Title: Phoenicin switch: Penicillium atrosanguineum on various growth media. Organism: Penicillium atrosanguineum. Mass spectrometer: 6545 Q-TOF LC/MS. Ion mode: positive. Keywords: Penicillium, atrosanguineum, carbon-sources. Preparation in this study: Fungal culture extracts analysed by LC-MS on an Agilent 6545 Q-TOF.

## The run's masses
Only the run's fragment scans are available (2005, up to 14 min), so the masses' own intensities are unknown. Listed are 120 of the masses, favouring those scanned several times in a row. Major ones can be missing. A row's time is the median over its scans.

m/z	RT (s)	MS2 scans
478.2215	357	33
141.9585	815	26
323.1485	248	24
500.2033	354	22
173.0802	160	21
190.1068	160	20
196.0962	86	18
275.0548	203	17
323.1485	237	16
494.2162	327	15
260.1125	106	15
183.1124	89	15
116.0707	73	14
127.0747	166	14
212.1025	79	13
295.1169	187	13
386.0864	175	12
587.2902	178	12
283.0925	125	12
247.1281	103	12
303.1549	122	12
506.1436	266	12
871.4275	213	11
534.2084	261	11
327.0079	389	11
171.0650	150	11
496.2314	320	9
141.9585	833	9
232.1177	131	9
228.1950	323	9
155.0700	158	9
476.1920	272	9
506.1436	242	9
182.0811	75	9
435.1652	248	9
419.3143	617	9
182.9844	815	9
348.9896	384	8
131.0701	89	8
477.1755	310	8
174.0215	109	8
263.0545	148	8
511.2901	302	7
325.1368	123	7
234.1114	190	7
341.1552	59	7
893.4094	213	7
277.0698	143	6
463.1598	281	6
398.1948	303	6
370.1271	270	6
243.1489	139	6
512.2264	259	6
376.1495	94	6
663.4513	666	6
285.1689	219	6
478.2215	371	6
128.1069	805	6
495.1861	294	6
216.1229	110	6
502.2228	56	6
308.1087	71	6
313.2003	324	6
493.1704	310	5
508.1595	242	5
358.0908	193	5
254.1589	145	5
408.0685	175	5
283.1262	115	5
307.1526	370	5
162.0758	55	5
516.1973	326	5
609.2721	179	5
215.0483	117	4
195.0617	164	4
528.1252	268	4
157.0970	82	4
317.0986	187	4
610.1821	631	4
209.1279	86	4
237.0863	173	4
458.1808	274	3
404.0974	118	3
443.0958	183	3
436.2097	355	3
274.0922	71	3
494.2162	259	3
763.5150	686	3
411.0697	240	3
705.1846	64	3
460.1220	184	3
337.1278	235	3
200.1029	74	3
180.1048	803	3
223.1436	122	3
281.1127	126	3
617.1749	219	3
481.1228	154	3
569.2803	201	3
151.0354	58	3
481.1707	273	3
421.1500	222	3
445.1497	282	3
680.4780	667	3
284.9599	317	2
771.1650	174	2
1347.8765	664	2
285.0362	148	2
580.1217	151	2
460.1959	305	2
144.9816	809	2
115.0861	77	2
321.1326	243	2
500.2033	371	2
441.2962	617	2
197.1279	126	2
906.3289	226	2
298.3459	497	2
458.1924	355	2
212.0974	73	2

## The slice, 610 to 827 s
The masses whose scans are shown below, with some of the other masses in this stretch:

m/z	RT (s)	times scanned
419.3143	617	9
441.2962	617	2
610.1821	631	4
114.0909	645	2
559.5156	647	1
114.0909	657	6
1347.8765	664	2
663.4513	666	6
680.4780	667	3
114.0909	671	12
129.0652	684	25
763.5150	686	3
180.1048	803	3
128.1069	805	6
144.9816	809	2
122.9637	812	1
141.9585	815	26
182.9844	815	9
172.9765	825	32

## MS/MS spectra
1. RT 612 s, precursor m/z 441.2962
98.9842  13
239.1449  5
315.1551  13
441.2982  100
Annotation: Best ion formula, uncertain: C26H42NaO4+.

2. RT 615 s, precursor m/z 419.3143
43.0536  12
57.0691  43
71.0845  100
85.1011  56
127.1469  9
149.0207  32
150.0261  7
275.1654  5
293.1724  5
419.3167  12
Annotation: [M+H]+ of C26H42O4; probably Diisononyl phthalate, CC(C)CCCCCCOC(=O)c1ccccc1C(=O)OCCCCCCC(C)C or a near isomer. This scan alone may not settle the call.

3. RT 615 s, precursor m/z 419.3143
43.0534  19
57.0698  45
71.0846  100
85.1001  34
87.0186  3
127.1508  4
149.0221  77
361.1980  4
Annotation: Fragments: 149.0221 C8H5O3+, 85.1001 C6H13+, 71.0846 C5H11+, 57.0698 C4H9+, 43.0534 C3H7+. C26H43O4+; most likely C26H42O4 as [M+H]+. No structure assigned.

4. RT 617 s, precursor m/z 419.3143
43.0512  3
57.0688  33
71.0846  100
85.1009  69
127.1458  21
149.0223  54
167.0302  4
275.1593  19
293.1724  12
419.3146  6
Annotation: [M+H]+ of C26H42O4; probably Diisononyl phthalate, CC(C)CCCCCCOC(=O)c1ccccc1C(=O)OCCCCCCC(C)C or a near isomer. This scan alone may not settle the call.

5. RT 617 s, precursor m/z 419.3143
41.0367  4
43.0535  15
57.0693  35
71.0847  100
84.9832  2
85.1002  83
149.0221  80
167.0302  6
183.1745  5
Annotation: [M+H]+ of C26H42O4; probably Diisononyl phthalate, CC(C)CCCCCCOC(=O)c1ccccc1C(=O)OCCCCCCC(C)C or a near isomer. Class: Benzene and substituted derivatives. This scan alone may not settle the call.

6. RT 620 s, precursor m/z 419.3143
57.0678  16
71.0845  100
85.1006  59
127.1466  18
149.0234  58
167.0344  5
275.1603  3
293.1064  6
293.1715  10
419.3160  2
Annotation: [M+H]+ of C26H42O4; probably Diisononyl phthalate, CC(C)CCCCCCOC(=O)c1ccccc1C(=O)OCCCCCCC(C)C or a near isomer. This scan alone may not settle the call.

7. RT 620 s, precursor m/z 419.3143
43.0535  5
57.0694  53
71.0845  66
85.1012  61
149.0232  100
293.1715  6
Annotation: Assigned product ions: 149.0232 C8H5O3+, 85.1012 C6H13+, 71.0845 C5H11+, 57.0694 C4H9+, 43.0535 C3H7+. C26H43O4+; most likely C26H42O4 as [M+H]+. No structure assigned.

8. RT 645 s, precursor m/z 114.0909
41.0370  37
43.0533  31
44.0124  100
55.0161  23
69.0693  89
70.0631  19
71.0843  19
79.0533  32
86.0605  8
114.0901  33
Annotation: Neutral losses: H2O + NH3 to 79.0533, HNCO to 71.0843, CH3NO to 69.0693. Assigned product ions: 79.0533 C6H7+, 69.0693 C5H9+, 44.0124 CH2NO+. [M+H]+ of C6H11NO; a weak lead is Caprolactam, OC1=NCCCCC1 or something close to it.
Ranked candidates for C6H11NO [M+H]+:
- Caprolactam, OC1=NCCCCC1: 0.38
- 4-methylpiperidin-2-one, CC1CCNC(=O)C1: 0.08
- Cyclohexanone oxime, ON=C1CCCCC1: 0.04
- not listed: 0.50

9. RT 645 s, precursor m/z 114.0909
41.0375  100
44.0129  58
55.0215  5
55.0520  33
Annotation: Fragments: 44.0129 CH2NO+, 41.0375 C3H5+. [M+H]+ of C6H11NO, probably Caprolactam, OC1=NCCCCC1.
Ranked candidates for C6H11NO [M+H]+:
- Caprolactam, OC1=NCCCCC1: 0.82
- hex-5-enamide, C=CCCCC(N)=O: 0.05
- not listed: 0.13

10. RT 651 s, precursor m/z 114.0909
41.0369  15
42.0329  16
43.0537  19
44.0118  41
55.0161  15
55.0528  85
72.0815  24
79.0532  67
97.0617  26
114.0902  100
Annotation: Neutral losses: H2O + NH3 to 79.0532, C2H2O to 72.0815. Ion formula C6H12NO+; adduct and structure open. This scan alone may not settle the call.

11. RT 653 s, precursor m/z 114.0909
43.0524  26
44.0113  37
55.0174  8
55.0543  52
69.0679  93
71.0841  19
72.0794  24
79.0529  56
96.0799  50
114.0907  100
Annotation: Neutral losses: H2O to 96.0799. Ion formula C6H12NO+; adduct and structure open. This scan alone may not settle the call.

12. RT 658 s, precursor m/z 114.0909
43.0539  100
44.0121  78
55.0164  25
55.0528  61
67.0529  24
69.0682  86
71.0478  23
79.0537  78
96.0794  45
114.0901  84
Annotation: Neutral losses: H2O to 96.0794, H2O + NH3 to 79.0537. Ion formula C6H12NO+; adduct and structure open. This scan alone may not settle the call.

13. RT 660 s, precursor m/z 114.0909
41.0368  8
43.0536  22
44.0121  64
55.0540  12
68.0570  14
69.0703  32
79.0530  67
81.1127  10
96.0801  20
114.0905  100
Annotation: Neutral losses: H2O to 96.0801, H2O + NH3 to 79.0530, CH3NO to 69.0703. Ion formula C6H12NO+; adduct and structure open. This scan alone may not settle the call.

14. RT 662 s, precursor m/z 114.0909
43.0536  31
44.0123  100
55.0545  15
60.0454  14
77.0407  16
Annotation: Fragments: 44.0123 CH2NO+, 43.0536 C3H7+. [M+H]+ of C6H11NO; a weak lead is Caprolactam, OC1=NCCCCC1 or something close to it.
Ranked candidates for C6H11NO [M+H]+:
- Caprolactam, OC1=NCCCCC1: 0.31
- Pentyl isocyanate, CCCCCN=C=O: 0.06
- 1-isocyanato-3-methylbutane, CC(C)CCN=C=O: 0.03
- not listed: 0.60

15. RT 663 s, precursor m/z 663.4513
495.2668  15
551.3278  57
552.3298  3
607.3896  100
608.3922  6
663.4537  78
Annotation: Neutral losses: C4H8 to 607.3896. Peaks explained: 607.3896 C38H56O4P+, 551.3278 C34H48O4P+. [M+H]+ of C42H63O4P, probably Tris(2,4-di-tert-butylphenyl)phosphate, CC(C)(C)c1ccc(OP(=O)(Oc2ccc(C(C)(C)C)cc2C(C)(C)C)Oc2ccc(C(C)(C)C)cc2C(C)(C)C)c(C(C)(C)C)c1.
Ranked candidates for C42H63O4P [M+H]+:
- Tris(2,4-di-tert-butylphenyl)phosphate, CC(C)(C)c1ccc(OP(=O)(Oc2ccc(C(C)(C)C)cc2C(C)(C)C)Oc2ccc(C(C)(C)C)cc2C(C)(C)C)c(C(C)(C)C)c1: 0.77
- not listed: 0.23

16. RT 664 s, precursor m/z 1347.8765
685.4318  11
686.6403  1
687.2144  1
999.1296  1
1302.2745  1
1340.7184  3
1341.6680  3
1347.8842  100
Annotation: Appears at about the same time as scan 15, and together they fit one molecule, C42H63O4P, as [M+H]+ there and [2M+Na]+ here. That would make the ion C84H126NaO8P2+.

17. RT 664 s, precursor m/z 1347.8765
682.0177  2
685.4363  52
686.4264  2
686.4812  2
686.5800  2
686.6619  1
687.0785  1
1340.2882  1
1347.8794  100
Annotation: Elutes with scan 15, and together they fit one molecule, C42H63O4P, as [M+H]+ there and [2M+Na]+ here. So this ion is probably C84H126NaO8P2+.

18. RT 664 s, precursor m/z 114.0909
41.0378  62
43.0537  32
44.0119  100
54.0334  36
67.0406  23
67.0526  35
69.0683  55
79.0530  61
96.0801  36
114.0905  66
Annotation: Neutral losses: H2O to 96.0801, H2O + NH3 to 79.0530. Ion formula C6H12NO+; adduct and structure open. This scan alone may not settle the call.

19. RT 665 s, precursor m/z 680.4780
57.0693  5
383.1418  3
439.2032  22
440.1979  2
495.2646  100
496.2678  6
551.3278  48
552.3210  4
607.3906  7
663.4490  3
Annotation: Elutes with scan 15, and together they fit one molecule, C42H63O4P, as [M+H]+ there and [M+NH4]+ here. Fragment formulas: 551.3278 C34H48O4P+, 495.2646 C30H40O4P+, 439.2032 C26H32O4P+. [M+NH4]+ of C42H63O4P; a weak lead is Tris(2,4-di-tert-butylphenyl)phosphate, CC(C)(C)c1ccc(OP(=O)(Oc2ccc(C(C)(C)C)cc2C(C)(C)C)Oc2ccc(C(C)(C)C)cc2C(C)(C)C)c(C(C)(C)C)c1 or something close to it.
Ranked candidates for C42H63O4P [M+NH4]+:
- Tris(2,4-di-tert-butylphenyl)phosphate, CC(C)(C)c1ccc(OP(=O)(Oc2ccc(C(C)(C)C)cc2C(C)(C)C)Oc2ccc(C(C)(C)C)cc2C(C)(C)C)c(C(C)(C)C)c1: 0.43
- tris(3,5-ditert-butylphenyl) phosphate, CC(C)(C)c1cc(OP(=O)(Oc2cc(C(C)(C)C)cc(C(C)(C)C)c2)Oc2cc(C(C)(C)C)cc(C(C)(C)C)c2)cc(C(C)(C)C)c1: 0.05
- not listed: 0.52

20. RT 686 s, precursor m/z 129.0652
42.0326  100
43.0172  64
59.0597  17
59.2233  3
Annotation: Fragment formulas: 59.0597 C2H7N2+, 43.0172 C2H3O+. Best ion formula, uncertain: C5H9N2O2+.

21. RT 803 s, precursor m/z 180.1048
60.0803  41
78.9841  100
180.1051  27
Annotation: Fragment formulas: 78.9841 CH3O2S+, 60.0803 C3H10N+. Best ion formula, uncertain: C7H18NO2S+.

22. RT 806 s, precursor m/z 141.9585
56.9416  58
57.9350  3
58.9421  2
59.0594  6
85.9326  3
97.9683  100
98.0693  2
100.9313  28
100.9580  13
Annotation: Likely inorganic or metal-containing ion.

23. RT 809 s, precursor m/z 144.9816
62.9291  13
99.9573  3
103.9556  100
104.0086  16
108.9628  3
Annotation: Likely inorganic or metal-containing ion.

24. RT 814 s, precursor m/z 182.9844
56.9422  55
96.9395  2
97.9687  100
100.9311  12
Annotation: Reads as iron adduct ion (FeC5H7N2O2+).

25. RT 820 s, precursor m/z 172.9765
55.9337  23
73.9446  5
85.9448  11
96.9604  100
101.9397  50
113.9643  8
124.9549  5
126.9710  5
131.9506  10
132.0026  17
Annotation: Likely inorganic or metal-containing ion.

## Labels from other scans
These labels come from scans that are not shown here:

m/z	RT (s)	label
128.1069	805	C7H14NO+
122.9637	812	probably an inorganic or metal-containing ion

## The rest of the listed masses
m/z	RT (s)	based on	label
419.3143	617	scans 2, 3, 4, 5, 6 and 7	likely Diisononyl phthalate or an isomer, C26H42O4 [M+H]+, usually a lab contaminant
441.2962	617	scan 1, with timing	probably [M+Na]+ of the molecule that gives 419.3143 (likely Diisononyl phthalate or an isomer), usually a lab contaminant
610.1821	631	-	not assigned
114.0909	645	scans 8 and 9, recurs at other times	likely Caprolactam, C6H11NO [M+H]+, usually a lab contaminant (perhaps background, or a peak's tail)
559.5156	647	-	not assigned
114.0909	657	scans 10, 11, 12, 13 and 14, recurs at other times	tentatively Caprolactam or an isomer, C6H11NO [M+H]+, usually a lab contaminant (perhaps background, or a peak's tail)
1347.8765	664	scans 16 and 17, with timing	probably [2M+Na]+ of the molecule that gives 663.4513 (likely Tris(2,4-di-tert-butylphenyl)phosphate), usually a lab contaminant
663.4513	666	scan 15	likely Tris(2,4-di-tert-butylphenyl)phosphate, C42H63O4P [M+H]+, usually a lab contaminant
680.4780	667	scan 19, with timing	probably [M+NH4]+ of the molecule that gives 663.4513 (likely Tris(2,4-di-tert-butylphenyl)phosphate), usually a lab contaminant
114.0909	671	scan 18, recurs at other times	probably C6H12NO+ (perhaps background, or a peak's tail)
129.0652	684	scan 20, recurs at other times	tentatively C5H9N2O2+ (perhaps background, or a peak's tail)
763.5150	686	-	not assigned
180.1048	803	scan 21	tentatively C7H18NO2S+
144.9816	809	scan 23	probably an inorganic or metal-containing ion
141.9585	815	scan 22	probably an inorganic or metal-containing ion
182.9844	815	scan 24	probably an iron adduct ion
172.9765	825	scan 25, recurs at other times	probably an inorganic or metal-containing ion (perhaps background, or a peak's tail)

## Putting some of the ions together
- At 617 s, 2 masses probably come from one molecule, likely Diisononyl phthalate or an isomer (C26H42O4), usually a lab contaminant: 419.3143 [M+H]+ and 441.2962 [M+Na]+.
- At 666 s, 3 masses probably come from one molecule, likely Tris(2,4-di-tert-butylphenyl)phosphate (C42H63O4P), usually a lab contaminant: 663.4513 [M+H]+, 680.4780 [M+NH4]+ and 1347.8765 [2M+Na]+.